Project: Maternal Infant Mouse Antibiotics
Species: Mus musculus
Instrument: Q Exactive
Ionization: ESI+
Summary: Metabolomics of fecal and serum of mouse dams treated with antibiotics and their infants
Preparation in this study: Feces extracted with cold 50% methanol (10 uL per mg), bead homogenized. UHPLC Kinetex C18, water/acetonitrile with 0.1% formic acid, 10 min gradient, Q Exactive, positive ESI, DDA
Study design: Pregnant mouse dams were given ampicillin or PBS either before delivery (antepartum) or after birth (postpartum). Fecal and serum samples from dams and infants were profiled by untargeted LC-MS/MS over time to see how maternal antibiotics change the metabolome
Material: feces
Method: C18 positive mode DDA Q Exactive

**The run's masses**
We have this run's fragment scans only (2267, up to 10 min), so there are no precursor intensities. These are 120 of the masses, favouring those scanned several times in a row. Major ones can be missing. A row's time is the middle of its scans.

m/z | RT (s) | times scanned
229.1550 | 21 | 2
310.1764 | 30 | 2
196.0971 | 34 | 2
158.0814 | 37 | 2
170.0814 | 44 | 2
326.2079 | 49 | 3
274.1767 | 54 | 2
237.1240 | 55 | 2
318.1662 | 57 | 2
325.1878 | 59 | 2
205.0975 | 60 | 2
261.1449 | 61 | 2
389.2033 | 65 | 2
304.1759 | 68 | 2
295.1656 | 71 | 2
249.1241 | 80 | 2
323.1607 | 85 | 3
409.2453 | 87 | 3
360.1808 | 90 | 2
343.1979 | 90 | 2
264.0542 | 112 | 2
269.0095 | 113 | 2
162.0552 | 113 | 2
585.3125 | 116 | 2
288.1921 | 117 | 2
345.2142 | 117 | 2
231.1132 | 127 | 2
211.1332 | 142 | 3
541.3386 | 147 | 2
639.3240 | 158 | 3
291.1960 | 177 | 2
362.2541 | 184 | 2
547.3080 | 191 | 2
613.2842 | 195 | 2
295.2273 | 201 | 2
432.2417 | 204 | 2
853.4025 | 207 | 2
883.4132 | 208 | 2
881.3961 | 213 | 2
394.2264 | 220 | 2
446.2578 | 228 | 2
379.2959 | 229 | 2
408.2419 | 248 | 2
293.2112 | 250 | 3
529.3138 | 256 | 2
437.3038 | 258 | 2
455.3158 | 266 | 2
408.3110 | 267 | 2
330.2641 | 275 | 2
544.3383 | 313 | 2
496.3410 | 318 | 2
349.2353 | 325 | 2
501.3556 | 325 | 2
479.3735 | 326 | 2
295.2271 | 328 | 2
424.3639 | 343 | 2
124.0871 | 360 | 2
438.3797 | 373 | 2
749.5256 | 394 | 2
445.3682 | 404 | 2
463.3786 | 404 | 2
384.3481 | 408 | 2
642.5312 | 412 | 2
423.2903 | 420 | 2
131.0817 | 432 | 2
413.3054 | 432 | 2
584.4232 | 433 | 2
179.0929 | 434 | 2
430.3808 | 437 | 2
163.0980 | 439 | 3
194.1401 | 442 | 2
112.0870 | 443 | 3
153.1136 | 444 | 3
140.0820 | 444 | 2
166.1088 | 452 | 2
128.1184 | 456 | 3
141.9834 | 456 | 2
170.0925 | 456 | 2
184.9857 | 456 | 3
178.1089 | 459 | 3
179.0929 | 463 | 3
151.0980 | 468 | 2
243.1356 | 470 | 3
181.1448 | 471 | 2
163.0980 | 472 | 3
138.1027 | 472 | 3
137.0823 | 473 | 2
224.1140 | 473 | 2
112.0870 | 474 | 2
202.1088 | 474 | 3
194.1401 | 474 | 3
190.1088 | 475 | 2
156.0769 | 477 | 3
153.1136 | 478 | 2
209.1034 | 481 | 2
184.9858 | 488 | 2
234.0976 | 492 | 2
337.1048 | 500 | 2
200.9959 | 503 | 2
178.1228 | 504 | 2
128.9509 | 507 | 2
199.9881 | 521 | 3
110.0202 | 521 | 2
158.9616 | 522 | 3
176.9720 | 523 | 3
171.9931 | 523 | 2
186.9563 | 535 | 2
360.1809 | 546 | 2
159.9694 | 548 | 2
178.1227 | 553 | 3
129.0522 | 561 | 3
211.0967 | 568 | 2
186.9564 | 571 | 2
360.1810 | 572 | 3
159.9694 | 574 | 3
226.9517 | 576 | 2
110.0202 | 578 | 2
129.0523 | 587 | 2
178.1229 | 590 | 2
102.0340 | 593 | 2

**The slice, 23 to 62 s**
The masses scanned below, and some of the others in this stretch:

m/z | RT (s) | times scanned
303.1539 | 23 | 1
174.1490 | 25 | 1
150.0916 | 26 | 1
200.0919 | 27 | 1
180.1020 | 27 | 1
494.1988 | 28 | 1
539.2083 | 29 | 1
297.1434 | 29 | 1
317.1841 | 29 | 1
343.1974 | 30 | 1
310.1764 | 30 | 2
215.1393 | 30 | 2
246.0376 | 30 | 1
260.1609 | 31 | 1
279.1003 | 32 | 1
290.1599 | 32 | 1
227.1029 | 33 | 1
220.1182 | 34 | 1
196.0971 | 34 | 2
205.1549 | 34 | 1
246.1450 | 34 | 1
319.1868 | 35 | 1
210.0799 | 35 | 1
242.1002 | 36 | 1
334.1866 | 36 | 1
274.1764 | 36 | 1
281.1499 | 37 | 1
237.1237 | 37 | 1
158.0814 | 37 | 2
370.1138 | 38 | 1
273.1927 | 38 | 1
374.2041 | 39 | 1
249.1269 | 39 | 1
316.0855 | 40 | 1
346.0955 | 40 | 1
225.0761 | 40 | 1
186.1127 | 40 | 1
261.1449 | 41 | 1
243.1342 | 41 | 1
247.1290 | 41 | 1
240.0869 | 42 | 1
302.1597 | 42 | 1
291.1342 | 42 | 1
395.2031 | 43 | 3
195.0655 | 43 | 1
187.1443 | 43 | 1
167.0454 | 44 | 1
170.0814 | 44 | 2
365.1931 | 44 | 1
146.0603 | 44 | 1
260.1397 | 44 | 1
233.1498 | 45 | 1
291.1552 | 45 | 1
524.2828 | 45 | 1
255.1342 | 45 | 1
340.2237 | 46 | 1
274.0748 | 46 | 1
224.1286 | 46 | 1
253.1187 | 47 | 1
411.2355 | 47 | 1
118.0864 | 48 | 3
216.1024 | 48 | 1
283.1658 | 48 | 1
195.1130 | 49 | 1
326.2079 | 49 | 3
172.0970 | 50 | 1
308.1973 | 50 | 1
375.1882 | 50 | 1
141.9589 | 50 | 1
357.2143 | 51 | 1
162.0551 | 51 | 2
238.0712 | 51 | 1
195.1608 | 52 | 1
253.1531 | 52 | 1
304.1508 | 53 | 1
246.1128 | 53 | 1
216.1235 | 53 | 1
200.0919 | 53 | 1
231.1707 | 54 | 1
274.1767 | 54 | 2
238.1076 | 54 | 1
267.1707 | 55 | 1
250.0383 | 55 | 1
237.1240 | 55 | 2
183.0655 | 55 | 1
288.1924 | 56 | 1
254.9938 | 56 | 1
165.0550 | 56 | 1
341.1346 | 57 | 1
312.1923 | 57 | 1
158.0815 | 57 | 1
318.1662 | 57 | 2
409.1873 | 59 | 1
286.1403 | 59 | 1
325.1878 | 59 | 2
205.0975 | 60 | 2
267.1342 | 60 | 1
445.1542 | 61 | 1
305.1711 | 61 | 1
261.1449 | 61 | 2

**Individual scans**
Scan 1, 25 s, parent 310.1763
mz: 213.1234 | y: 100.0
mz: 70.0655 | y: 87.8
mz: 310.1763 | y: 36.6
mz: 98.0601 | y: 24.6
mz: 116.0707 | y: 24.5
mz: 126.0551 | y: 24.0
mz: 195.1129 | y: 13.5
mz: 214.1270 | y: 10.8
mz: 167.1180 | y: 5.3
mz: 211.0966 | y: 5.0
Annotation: Peaks explained: 213.1234 C10H17N2O3+, 195.1129 C10H15N2O2+, 126.0551 C6H8NO2+, 116.0707 C5H10NO2+, 98.0601 C5H8NO+, 70.0655 C4H8N+. Likely Pro-Pro-Pro, O=C(O)C1CCCN1C(=O)C1CCCN1C(=O)C1CCCN1 or a close isomer (C15H23N3O4, [M+H]+).

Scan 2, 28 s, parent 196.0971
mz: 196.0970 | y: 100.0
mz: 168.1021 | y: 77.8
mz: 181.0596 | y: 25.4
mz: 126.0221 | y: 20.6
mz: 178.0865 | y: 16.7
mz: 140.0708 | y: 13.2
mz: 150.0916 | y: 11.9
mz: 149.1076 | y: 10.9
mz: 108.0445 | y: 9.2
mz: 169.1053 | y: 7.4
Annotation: Likely formula C10H13NO3 ([M+H]+, ion C10H14NO3+).

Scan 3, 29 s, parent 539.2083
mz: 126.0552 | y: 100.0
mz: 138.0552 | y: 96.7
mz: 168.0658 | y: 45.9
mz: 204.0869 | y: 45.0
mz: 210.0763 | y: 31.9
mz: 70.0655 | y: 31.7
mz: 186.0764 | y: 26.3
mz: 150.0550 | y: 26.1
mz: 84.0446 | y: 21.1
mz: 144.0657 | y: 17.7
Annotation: Formula C21H34N2O14, ion [M+H]+. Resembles (NAG)(DAM)-None (CC(=O)NC1C(OC2C(COC(C)=O)OC(O)C(NC(C)=O)C2OC(C)C(=O)O)OC(CO)C(O)C1O) but not peak for peak; possibly an isomer.

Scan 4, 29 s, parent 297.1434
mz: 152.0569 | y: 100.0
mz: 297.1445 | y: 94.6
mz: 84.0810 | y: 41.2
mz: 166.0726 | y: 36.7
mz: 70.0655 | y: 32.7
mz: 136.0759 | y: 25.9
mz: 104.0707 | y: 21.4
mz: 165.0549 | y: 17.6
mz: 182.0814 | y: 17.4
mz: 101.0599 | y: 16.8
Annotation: Small ions: 166.0726 C6H8N5O+, 136.0759 C8H10NO+, 104.0707 C4H10NO2+, 84.0810 C5H10N+, 70.0655 C4H8N+.

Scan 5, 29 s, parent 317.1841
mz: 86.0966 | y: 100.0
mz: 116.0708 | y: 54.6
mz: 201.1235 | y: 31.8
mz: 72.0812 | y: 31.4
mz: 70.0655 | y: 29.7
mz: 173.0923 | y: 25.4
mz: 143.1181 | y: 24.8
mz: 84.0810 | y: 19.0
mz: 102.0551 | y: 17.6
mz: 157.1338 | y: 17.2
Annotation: Small ions: 173.0923 C7H13N2O3+, 116.0708 C5H10NO2+, 86.0966 C5H12N+, 72.0812 C4H10N+, 70.0655 C4H8N+.

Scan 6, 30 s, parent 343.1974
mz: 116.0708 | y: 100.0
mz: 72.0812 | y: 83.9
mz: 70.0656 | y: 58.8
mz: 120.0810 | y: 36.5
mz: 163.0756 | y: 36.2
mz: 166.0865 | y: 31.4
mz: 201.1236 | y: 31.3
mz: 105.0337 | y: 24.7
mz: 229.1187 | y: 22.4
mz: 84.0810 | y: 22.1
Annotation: Small ions: 166.0865 C9H12NO2+, 120.0810 C8H10N+, 116.0708 C5H10NO2+, 72.0812 C4H10N+, 70.0656 C4H8N+.

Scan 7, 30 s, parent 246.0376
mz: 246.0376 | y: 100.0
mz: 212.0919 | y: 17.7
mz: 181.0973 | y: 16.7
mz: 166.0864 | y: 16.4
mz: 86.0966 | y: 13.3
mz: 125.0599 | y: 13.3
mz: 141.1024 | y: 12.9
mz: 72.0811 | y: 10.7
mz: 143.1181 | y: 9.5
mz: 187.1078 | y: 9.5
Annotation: Ion formula C10H9NNaO5+; adduct and structure open. This ion alone may not settle the call.

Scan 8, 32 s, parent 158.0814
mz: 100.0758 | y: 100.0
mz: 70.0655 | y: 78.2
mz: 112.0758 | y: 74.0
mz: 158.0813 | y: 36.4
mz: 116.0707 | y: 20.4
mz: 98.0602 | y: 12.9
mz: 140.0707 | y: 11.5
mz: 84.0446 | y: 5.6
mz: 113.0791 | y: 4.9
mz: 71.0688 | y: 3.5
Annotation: [M+H]+ of C7H11NO3; best candidate, uncertain: N-acetylproline, CC(=O)N1CCCC1C(=O)O.
Possible structures for C7H11NO3 [M+H]+ (probability):
  N-acetylproline, CC(=O)N1CCCC1C(=O)O (0.65)
  not listed (0.35)

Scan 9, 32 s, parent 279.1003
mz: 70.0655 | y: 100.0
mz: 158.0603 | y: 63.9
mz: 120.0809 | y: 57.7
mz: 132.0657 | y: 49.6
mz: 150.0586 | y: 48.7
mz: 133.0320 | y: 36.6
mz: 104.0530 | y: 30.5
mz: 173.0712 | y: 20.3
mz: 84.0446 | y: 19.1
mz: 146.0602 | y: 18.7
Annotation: [M+H]+ of C10H18N2O5S; a weak lead is gamma-Glutamylmethionine, CSCCC(NC(=O)CCC(N)C(=O)O)C(=O)O or something close to it. This scan alone may not settle the call.
Possible structures for C10H18N2O5S [M+H]+ (probability):
  gamma-Glutamylmethionine, CSCCC(NC(=O)CCC(N)C(=O)O)C(=O)O (0.44)
  not listed (0.56)

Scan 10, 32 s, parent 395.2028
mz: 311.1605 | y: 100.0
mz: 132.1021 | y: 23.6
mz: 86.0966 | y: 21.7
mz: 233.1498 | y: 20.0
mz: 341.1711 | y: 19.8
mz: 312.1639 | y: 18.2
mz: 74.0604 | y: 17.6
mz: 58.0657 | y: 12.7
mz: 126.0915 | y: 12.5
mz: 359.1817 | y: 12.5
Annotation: Likely formula C16H30N2O9 ([M+H]+, ion C16H31N2O9+).

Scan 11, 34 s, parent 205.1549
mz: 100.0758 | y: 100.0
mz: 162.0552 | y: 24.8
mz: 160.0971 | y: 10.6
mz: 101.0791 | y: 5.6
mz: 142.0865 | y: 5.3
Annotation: Ion formula C9H21N2O3+; adduct and structure open.

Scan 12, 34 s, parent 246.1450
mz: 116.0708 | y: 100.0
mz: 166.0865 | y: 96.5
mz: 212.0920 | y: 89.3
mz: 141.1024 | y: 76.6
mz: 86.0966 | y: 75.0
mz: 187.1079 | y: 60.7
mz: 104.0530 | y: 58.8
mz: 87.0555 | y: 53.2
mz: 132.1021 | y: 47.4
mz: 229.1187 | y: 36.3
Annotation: Level 3: related to the [M+H]+ ion of aspartylleucine, CC(C)CC(NC(=O)C(N)CC(=O)O)C(=O)O, with +HN -O (-0.9840 Da). Formula C10H19N3O4, [M+H]+. The formula is firmer than the structure.

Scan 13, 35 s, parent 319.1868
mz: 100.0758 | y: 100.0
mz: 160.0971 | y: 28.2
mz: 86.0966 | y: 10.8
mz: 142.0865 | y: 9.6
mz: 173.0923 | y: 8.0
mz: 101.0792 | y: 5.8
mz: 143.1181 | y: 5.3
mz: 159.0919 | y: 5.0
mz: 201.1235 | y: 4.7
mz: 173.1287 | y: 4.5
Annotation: Ion formula C14H27N2O6+; adduct and structure open.
Possible structures for C7H13NO3 [2M+H]+ (probability):
  C2:0 N-Acyl 5-aminovaleric acid, CC(=O)NCCCCC(=O)O (0.08)
  N-acetylnorvaline, CCCC(NC(C)=O)C(=O)O (0.04)
  3-morpholin-4-ylpropanoic acid, O=C(O)CCN1CCOCC1 (0.04)
  not listed (0.84)

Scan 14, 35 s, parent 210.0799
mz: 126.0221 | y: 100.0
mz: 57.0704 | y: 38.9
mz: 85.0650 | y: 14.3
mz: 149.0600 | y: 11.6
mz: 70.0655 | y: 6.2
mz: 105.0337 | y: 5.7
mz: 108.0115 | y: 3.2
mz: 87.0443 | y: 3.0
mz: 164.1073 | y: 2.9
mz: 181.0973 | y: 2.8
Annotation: Likely formula C7H15NO4S ([M+H]+, ion C7H16NO4S+). Likely class: Fatty Acyls.

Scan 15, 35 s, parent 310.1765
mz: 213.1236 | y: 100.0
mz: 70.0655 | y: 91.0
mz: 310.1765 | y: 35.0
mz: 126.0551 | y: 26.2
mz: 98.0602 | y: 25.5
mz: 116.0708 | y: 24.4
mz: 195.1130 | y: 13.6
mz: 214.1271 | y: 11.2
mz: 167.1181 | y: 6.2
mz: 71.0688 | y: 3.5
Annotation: Peaks explained: 213.1236 C10H17N2O3+, 126.0551 C6H8NO2+, 98.0602 C5H8NO+, 70.0655 C4H8N+. Likely Pro-Pro-Pro, O=C(O)C1CCCN1C(=O)C1CCCN1C(=O)C1CCCN1 or a close isomer (C15H23N3O4, [M+H]+).

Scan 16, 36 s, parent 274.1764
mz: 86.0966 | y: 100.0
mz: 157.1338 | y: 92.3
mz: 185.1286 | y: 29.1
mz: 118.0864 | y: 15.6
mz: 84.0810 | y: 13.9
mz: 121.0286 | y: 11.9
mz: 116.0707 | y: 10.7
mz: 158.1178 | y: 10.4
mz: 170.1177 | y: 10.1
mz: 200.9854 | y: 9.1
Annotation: Likely formula C12H23N3O4 ([M+H]+, ion C12H24N3O4+).
Possible structures for C12H23N3O4 [M+H]+ (probability):
  Ala-Leu-Ala, CC(C)CC(NC(=O)C(C)N)C(=O)NC(C)C(=O)O (0.17)
  Ala-Ile-Ala, CCC(C)C(NC(=O)C(C)N)C(=O)NC(C)C(=O)O (0.10)
  Ala-Ala-Ile, CCC(C)C(NC(=O)C(C)NC(=O)C(C)N)C(=O)O (0.07)
  Leu-Ala-Ala, CC(C)CC(N)C(=O)NC(C)C(=O)NC(C)C(=O)O (0.04)
  not listed (0.62)

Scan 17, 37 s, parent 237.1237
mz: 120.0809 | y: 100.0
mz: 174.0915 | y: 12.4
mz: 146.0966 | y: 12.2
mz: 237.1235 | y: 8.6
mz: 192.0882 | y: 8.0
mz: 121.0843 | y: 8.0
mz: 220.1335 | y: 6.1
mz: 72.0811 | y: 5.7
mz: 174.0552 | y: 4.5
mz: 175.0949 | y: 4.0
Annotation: Likely formula C12H16N2O3 ([M+H]+, ion C12H17N2O3+).

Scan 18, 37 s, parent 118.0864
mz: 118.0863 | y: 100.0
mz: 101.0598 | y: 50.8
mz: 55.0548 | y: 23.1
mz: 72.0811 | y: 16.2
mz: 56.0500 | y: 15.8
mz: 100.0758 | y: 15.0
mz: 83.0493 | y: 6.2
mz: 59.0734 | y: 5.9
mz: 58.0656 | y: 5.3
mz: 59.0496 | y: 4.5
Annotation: The precursor loses H3N (ammonia) to 101.0598, H2O (water) to 100.0758, CH2O2 (formic acid (or H2O + CO)) to 72.0811. C5H11NO2, [M+H]+: 5-aminopentanoate or an isomer (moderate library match). NCCCCC(=O)O Ambiguous: 3-Amino-2,2-dimethylpropanoic acid (CC(C)(CN)C(=O)O) fits too.

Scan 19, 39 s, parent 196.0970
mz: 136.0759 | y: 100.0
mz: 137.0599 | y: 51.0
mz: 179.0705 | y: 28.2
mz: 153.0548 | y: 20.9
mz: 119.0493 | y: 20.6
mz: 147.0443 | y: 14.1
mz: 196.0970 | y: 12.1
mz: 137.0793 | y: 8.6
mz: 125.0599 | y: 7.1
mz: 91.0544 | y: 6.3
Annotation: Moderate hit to Tyrosine methyl ester, COC(=O)C(N)Cc1ccc(O)cc1; C10H13NO3 as [M+H]+. The formula is firmer than the structure.

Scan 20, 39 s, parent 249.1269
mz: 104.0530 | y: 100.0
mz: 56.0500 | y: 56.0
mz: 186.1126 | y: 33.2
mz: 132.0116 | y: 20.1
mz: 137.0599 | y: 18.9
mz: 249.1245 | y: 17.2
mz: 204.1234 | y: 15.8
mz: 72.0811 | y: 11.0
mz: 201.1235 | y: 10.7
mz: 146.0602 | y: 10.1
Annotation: Level 3: C10H20N2O3S | [M+H]+ | met-val or isomer | CSCCC(N)C(=O)NC(C(=O)O)C(C)C

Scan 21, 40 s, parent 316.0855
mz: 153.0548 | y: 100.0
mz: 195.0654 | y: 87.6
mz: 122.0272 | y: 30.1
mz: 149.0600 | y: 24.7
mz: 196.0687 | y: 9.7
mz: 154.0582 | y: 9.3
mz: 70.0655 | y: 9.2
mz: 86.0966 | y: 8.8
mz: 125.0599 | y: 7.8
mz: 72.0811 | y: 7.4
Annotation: Likely formula C13H17NO6S ([M+H]+, ion C13H18NO6S+).
Possible structures for C13H17NO6S [M+H]+ (probability):
  COc1cc(C(CC(=O)O)SCC(N)C(=O)O)ccc1O (in silico) (0.13)
  not listed (0.87)

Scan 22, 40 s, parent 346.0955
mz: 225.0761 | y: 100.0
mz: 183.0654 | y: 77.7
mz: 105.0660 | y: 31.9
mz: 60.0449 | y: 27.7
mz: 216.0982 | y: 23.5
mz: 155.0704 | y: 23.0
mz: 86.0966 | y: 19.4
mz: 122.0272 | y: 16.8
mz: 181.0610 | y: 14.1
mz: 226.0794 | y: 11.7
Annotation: Likely formula C14H19NO7S ([M+H]+, ion C14H20NO7S+).
Possible structures for C14H19NO7S [M+H]+ (probability):
  COc1cc(C(CC(=O)O)SCC(N)C(=O)O)cc(OC)c1O (in silico) (0.19)
  not listed (0.81)

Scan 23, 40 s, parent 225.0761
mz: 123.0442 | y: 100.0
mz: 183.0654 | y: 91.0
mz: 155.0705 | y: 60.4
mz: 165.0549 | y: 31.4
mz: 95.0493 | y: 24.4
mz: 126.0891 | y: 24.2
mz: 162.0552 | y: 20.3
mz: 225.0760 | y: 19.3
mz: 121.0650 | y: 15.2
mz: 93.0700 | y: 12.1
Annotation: Ion formula C11H13O5+; adduct and structure open.

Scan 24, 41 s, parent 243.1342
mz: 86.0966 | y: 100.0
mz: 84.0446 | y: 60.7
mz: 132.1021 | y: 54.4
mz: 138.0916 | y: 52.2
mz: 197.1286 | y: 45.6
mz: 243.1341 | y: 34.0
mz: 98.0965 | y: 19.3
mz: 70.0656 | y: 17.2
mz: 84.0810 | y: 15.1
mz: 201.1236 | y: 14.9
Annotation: Peaks explained: 138.0916 C8H12NO+, 132.1021 C6H14NO2+, 86.0966 C5H12N+, 84.0446 C4H6NO+. Ion formula C11H19N2O4+; adduct and structure open.

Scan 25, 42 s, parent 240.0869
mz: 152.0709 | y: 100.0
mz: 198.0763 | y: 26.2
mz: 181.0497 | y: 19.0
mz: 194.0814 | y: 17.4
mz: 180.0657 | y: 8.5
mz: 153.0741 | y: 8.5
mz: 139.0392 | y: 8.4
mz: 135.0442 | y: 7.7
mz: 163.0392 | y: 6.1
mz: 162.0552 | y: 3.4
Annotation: Level 2: N-Acetyl-3-hydroxy-L-tyrosine | C11H13NO5 | [M+H]+ | CC(=O)NC(Cc1ccc(O)c(O)c1)C(=O)O Regioisomers cannot be ruled out by MS2.

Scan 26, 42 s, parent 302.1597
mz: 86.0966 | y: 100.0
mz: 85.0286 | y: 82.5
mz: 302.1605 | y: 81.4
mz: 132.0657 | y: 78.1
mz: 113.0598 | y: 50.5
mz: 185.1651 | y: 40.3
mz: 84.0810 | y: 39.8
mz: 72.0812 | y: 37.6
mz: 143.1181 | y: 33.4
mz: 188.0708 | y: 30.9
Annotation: Fragment formulas: 132.0657 C5H10NO3+, 86.0966 C5H12N+, 85.0286 C4H5O2+. Level 3: CAR 7:2;O2 | C14H23NO6 | [M+H]+. Only the carbons, unsaturation and extra oxygens of the chain are known.

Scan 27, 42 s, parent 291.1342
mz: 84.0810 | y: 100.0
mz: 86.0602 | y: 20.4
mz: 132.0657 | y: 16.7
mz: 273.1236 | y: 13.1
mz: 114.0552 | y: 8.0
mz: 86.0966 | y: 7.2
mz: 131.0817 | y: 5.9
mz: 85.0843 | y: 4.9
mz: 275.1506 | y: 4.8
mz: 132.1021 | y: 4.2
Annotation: Ion formula C15H19N2O4+; adduct and structure open.

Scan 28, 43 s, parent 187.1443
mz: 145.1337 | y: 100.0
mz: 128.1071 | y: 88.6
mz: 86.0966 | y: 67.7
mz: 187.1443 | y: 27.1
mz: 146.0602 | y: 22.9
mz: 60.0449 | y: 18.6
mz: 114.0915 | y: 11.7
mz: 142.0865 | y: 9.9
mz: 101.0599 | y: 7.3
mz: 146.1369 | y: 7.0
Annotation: Assigned product ions: 145.1337 C7H17N2O+, 128.1071 C7H14NO+, 86.0966 C5H12N+, 60.0449 C2H6NO+. Ion formula C9H19N2O2+; adduct and structure open.

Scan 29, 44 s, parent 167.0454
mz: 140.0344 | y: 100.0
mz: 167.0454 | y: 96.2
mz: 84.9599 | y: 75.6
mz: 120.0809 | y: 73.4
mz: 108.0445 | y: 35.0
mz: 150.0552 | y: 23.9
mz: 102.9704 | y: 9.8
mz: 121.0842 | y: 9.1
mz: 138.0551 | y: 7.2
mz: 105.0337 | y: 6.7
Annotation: Likely formula C7H6N2O3 ([M+H]+, ion C7H7N2O3+).

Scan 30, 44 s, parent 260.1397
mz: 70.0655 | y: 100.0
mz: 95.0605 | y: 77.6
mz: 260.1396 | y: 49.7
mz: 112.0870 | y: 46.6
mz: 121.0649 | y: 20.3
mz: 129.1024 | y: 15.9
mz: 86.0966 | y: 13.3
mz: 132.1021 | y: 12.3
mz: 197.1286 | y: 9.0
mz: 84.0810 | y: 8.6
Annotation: Level 3: related to FA 9:4 amide of histamine, with +O (+15.9949 Da). Likely C14H17N3O2, observed as [M+H]+. The link is tentative.

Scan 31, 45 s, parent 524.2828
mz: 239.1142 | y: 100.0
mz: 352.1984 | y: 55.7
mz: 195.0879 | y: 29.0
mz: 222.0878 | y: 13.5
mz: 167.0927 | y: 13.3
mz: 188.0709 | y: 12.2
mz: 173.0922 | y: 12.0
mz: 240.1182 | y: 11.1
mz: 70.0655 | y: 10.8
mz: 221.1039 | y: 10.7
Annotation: Small ions: 173.0922 C7H13N2O3+, 167.0927 C7H11N4O+, 70.0655 C4H8N+.

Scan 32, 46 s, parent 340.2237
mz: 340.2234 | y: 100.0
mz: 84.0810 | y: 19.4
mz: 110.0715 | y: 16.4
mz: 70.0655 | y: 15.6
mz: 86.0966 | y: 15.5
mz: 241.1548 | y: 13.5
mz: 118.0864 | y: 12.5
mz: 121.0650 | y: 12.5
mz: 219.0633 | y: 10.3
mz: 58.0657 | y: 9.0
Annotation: Tentative composition C17H30N3O4+. This ion alone may not settle the call.

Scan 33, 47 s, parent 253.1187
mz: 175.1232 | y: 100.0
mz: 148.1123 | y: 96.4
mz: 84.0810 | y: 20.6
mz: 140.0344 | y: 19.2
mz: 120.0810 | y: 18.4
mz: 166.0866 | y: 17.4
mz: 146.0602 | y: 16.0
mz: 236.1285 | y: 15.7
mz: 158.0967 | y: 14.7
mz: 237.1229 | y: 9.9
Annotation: Tentative composition C12H17N2O4+.

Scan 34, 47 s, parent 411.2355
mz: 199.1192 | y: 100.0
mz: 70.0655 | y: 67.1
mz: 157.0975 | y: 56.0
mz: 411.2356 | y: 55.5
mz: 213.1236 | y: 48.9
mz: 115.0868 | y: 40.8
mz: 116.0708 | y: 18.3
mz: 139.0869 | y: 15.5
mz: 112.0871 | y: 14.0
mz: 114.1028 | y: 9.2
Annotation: Likely formula C18H30N6O5 ([M+H]+, ion C18H31N6O5+).
Possible structures for C18H30N6O5 [M+H]+ (probability):
  CC(=O)NC(CCCNC(=N)N)C(=O)N1CCCC1C(=O)N1CCCC1C(=O)O (in silico) (0.16)
  not listed (0.84)

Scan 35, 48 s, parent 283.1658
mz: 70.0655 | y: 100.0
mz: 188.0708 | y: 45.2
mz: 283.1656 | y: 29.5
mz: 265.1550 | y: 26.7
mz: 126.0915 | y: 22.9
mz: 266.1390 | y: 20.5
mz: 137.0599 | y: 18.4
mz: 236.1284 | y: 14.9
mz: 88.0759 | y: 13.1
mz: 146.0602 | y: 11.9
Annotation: Assigned product ions: 188.0708 C11H10NO2+, 70.0655 C4H8N+. Likely formula C14H22N2O4 ([M+H]+, ion C14H23N2O4+).
Possible structures for C14H22N2O4 [M+H]+ (probability):
  COc1cc(CCC(=O)NCC(O)CCN)ccc1O (in silico) (0.20)
  not listed (0.80)

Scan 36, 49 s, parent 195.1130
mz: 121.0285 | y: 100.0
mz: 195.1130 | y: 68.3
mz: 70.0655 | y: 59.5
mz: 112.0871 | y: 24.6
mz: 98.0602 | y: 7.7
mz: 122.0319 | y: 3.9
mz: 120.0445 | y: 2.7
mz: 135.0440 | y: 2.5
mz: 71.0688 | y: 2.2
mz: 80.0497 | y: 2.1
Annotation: Assigned product ions: 121.0285 C7H5O2+, 70.0655 C4H8N+. Ion formula C10H15N2O2+; adduct and structure open.

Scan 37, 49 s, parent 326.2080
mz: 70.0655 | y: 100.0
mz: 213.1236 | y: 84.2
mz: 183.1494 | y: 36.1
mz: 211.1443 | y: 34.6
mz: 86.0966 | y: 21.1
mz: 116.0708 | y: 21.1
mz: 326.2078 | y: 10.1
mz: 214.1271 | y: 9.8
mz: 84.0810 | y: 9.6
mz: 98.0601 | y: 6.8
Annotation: [M+H]+ of C16H27N3O4; a weak lead is Ile-Pro-Pro, CCC(C)C(N)C(=O)N1CCCC1C(=O)N1CCCC1C(=O)O or something close to it.

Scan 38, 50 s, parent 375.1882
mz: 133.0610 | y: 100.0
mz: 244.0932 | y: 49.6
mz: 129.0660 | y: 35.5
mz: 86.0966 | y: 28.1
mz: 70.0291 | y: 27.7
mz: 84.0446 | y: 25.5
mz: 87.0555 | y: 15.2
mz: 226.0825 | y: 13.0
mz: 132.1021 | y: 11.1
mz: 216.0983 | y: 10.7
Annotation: Likely formula C15H26N4O7 ([M+H]+, ion C15H27N4O7+).

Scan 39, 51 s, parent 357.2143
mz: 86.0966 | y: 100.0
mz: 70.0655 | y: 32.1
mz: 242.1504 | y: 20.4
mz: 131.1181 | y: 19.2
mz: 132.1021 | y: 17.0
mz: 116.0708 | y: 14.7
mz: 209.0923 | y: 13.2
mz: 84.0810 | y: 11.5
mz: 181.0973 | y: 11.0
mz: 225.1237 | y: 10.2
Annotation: Likely formula C16H28N4O5 ([M+H]+, ion C16H29N4O5+).
Possible structures for C16H28N4O5 [M+H]+ (probability):
  Gln-Pro-Leu, CC(C)CC(NC(=O)C1CCCN1C(=O)C(N)CCC(N)=O)C(=O)O (0.26)
  Gln-Pro-Ile, CCC(C)C(NC(=O)C1CCCN1C(=O)C(N)CCC(N)=O)C(=O)O (0.15)
  not listed (0.59)

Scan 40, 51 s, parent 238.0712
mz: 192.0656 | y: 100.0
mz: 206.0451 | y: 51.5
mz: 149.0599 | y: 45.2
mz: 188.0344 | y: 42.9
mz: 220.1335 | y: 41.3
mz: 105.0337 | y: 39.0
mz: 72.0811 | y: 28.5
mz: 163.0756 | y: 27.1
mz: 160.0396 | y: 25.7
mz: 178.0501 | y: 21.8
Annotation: Assigned product ions: 206.0451 C10H8NO4+, 192.0656 C10H10NO3+, 149.0599 C9H9O2+. Likely formula C11H11NO5 ([M+H]+, ion C11H12NO5+).

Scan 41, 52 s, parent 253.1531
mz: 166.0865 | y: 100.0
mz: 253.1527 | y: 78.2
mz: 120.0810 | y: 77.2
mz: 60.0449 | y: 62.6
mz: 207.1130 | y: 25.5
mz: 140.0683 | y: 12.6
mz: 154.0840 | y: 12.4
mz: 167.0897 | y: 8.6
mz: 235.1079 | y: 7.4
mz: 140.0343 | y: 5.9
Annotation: Likely formula C11H22N2O3 ([M+Na]+, ion C11H22N2NaO3+).
Possible structures for C11H22N2O3 [M+Na]+ (probability):
  ValylIsoleucine, CCC(C)C(NC(=O)C(N)C(C)C)C(=O)O (0.05)
  Valylleucine, CC(C)CC(NC(=O)C(N)C(C)C)C(=O)O (0.04)
  H-Ile-Val-OH, CCC(C)C(N)C(=O)NC(C(=O)O)C(C)C (0.03)
  Leucylvaline, CC(C)CC(N)C(=O)NC(C(=O)O)C(C)C (0.03)
  not listed (0.85)

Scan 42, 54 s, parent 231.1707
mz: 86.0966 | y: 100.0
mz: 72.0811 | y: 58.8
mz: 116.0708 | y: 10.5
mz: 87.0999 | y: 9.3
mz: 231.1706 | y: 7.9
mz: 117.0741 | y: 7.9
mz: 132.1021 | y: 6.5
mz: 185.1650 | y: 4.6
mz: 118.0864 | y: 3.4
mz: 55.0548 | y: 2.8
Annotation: Appears at about the same time as scan 41, and the two masses fit one molecule, C11H22N2O3, as [M+Na]+ there and [M+H]+ here. [M+H]+ of C11H22N2O3; a weak lead is ValylIsoleucine, CCC(C)C(NC(=O)C(N)C(C)C)C(=O)O or something close to it.

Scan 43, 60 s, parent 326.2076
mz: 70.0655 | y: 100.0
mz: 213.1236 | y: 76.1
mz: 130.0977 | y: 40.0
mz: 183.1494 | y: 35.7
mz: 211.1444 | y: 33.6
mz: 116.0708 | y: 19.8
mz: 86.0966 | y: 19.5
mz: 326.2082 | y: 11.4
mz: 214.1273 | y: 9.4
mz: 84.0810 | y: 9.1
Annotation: [M+H]+ of C16H27N3O4; a weak lead is Ile-Pro-Pro, CCC(C)C(N)C(=O)N1CCCC1C(=O)N1CCCC1C(=O)O or something close to it.

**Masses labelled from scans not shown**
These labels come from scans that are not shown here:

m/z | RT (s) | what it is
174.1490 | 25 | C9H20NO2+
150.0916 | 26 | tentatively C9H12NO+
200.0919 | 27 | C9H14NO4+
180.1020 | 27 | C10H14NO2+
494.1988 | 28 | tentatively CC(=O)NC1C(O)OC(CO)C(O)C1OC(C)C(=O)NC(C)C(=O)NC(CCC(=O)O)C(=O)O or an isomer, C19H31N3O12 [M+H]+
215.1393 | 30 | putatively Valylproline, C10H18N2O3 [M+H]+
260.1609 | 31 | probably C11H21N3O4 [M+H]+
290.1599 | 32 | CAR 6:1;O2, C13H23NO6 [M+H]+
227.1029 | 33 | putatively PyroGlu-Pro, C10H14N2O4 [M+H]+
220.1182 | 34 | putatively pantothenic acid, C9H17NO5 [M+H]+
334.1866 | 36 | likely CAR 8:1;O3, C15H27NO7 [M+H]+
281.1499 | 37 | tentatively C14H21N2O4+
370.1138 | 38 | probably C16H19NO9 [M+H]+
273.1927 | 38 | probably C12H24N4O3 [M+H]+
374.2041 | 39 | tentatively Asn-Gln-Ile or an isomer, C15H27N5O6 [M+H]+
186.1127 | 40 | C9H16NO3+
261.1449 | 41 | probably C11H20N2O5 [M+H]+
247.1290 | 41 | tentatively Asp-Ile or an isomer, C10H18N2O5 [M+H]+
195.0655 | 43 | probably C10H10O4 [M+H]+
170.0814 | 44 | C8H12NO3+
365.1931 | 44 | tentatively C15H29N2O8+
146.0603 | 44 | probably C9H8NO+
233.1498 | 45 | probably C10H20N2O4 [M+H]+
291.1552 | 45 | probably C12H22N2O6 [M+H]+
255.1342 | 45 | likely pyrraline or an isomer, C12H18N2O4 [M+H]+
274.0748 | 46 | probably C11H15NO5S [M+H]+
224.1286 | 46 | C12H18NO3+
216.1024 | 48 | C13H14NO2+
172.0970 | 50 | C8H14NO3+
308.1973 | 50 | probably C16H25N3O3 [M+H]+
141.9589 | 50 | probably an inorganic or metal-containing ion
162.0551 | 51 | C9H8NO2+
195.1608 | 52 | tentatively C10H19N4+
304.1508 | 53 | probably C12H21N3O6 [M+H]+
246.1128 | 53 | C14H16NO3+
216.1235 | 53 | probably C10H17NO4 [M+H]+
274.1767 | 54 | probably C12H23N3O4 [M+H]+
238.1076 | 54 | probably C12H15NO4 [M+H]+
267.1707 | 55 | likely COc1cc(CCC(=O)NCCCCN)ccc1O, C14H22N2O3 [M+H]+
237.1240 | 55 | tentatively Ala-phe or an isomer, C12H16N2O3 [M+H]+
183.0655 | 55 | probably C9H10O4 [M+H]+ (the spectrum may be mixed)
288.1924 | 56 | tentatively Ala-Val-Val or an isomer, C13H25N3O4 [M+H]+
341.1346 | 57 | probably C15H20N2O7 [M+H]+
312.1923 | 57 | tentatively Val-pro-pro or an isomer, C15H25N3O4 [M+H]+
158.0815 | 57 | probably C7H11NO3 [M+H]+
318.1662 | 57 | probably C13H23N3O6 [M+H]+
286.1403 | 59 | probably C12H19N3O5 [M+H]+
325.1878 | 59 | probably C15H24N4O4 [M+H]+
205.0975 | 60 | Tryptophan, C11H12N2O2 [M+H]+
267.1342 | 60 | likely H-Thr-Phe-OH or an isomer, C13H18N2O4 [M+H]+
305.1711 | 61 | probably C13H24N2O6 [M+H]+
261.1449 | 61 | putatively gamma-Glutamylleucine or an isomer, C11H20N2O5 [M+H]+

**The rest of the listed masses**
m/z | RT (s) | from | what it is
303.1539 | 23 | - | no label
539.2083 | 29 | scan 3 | tentatively (NAG)(DAM)-None or an isomer, C21H34N2O14 [M+H]+
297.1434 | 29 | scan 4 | no label
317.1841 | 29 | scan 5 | no label
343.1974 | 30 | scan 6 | no label
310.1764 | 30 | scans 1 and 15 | likely Pro-Pro-Pro or an isomer, C15H23N3O4 [M+H]+
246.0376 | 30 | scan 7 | probably C10H9NNaO5+
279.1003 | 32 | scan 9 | tentatively gamma-Glutamylmethionine or an isomer, C10H18N2O5S [M+H]+
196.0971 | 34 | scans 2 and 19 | tentatively Tyrosine methyl ester or an isomer, C10H13NO3 [M+H]+
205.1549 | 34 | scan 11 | C9H21N2O3+
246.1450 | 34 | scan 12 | probably C10H19N3O4 [M+H]+
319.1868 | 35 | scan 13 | C14H27N2O6+
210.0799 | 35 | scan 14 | probably C7H15NO4S [M+H]+
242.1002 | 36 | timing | probably [M+Na]+ of the molecule that gives 220.1182 (putatively pantothenic acid)
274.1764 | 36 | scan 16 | probably C12H23N3O4 [M+H]+
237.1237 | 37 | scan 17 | probably C12H16N2O3 [M+H]+
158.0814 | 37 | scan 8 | tentatively N-acetylproline, C7H11NO3 [M+H]+
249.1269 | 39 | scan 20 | tentatively met-val or an isomer, C10H20N2O3S [M+H]+
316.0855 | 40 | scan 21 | probably C13H17NO6S [M+H]+
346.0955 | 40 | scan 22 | probably C14H19NO7S [M+H]+
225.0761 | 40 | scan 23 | C11H13O5+
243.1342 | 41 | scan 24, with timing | probably [M+H-H2O]+ of the molecule that gives 261.1449 (C11H20N2O5)
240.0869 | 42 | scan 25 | putatively N-Acetyl-3-hydroxy-L-tyrosine, C11H13NO5 [M+H]+
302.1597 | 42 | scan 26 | CAR 7:2;O2, C14H23NO6 [M+H]+
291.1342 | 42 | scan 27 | C15H19N2O4+
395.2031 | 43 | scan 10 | probably C16H30N2O9 [M+H]+
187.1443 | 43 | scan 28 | C9H19N2O2+
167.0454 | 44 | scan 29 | probably C7H6N2O3 [M+H]+
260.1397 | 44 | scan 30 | probably C14H17N3O2 [M+H]+
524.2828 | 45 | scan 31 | no label
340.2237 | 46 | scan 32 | tentatively C17H30N3O4+
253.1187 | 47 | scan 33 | tentatively C12H17N2O4+
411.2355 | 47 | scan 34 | probably C18H30N6O5 [M+H]+
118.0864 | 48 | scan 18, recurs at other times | tentatively 5-aminopentanoate or an isomer, C5H11NO2 [M+H]+ (perhaps background, or a peak's tail)
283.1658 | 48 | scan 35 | probably C14H22N2O4 [M+H]+
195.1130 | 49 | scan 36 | C10H15N2O2+
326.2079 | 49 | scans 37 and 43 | tentatively Ile-Pro-Pro or an isomer, C16H27N3O4 [M+H]+
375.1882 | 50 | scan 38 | probably C15H26N4O7 [M+H]+
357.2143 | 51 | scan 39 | probably C16H28N4O5 [M+H]+
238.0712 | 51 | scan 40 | probably C11H11NO5 [M+H]+
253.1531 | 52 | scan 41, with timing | probably [M+Na]+ of the molecule that gives 231.1707 (tentatively ValylIsoleucine or an isomer)
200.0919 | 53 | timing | probably [M+NH4]+ of the molecule that gives 183.0655 (C9H10O4)
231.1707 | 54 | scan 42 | tentatively ValylIsoleucine or an isomer, C11H22N2O3 [M+H]+
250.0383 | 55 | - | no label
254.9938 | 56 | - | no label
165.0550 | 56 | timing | probably [M+H-H2O]+ of the molecule that gives 183.0655 (C9H10O4)
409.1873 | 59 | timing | probably [2M+H]+ of the molecule that gives 205.0975 (Tryptophan)
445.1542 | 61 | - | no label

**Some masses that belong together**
- At 34 s, 2 masses probably come from one molecule, putatively pantothenic acid (C9H17NO5): 220.1182 [M+H]+ and 242.1002 [M+Na]+.
- At 41 s, 2 masses probably come from one molecule, C11H20N2O5: 261.1449 [M+H]+ and 243.1342 [M+H-H2O]+.
- At 54 s, 2 masses probably come from one molecule, tentatively ValylIsoleucine or an isomer (C11H22N2O3): 231.1707 [M+H]+ and 253.1531 [M+Na]+.
- At 55 s, 3 masses probably come from one molecule, C9H10O4: 183.0655 [M+H]+, 200.0919 [M+NH4]+ and 165.0550 [M+H-H2O]+.
- At 60 s, 2 masses probably come from one molecule, Tryptophan (C11H12N2O2): 205.0975 [M+H]+ and 409.1873 [2M+H]+.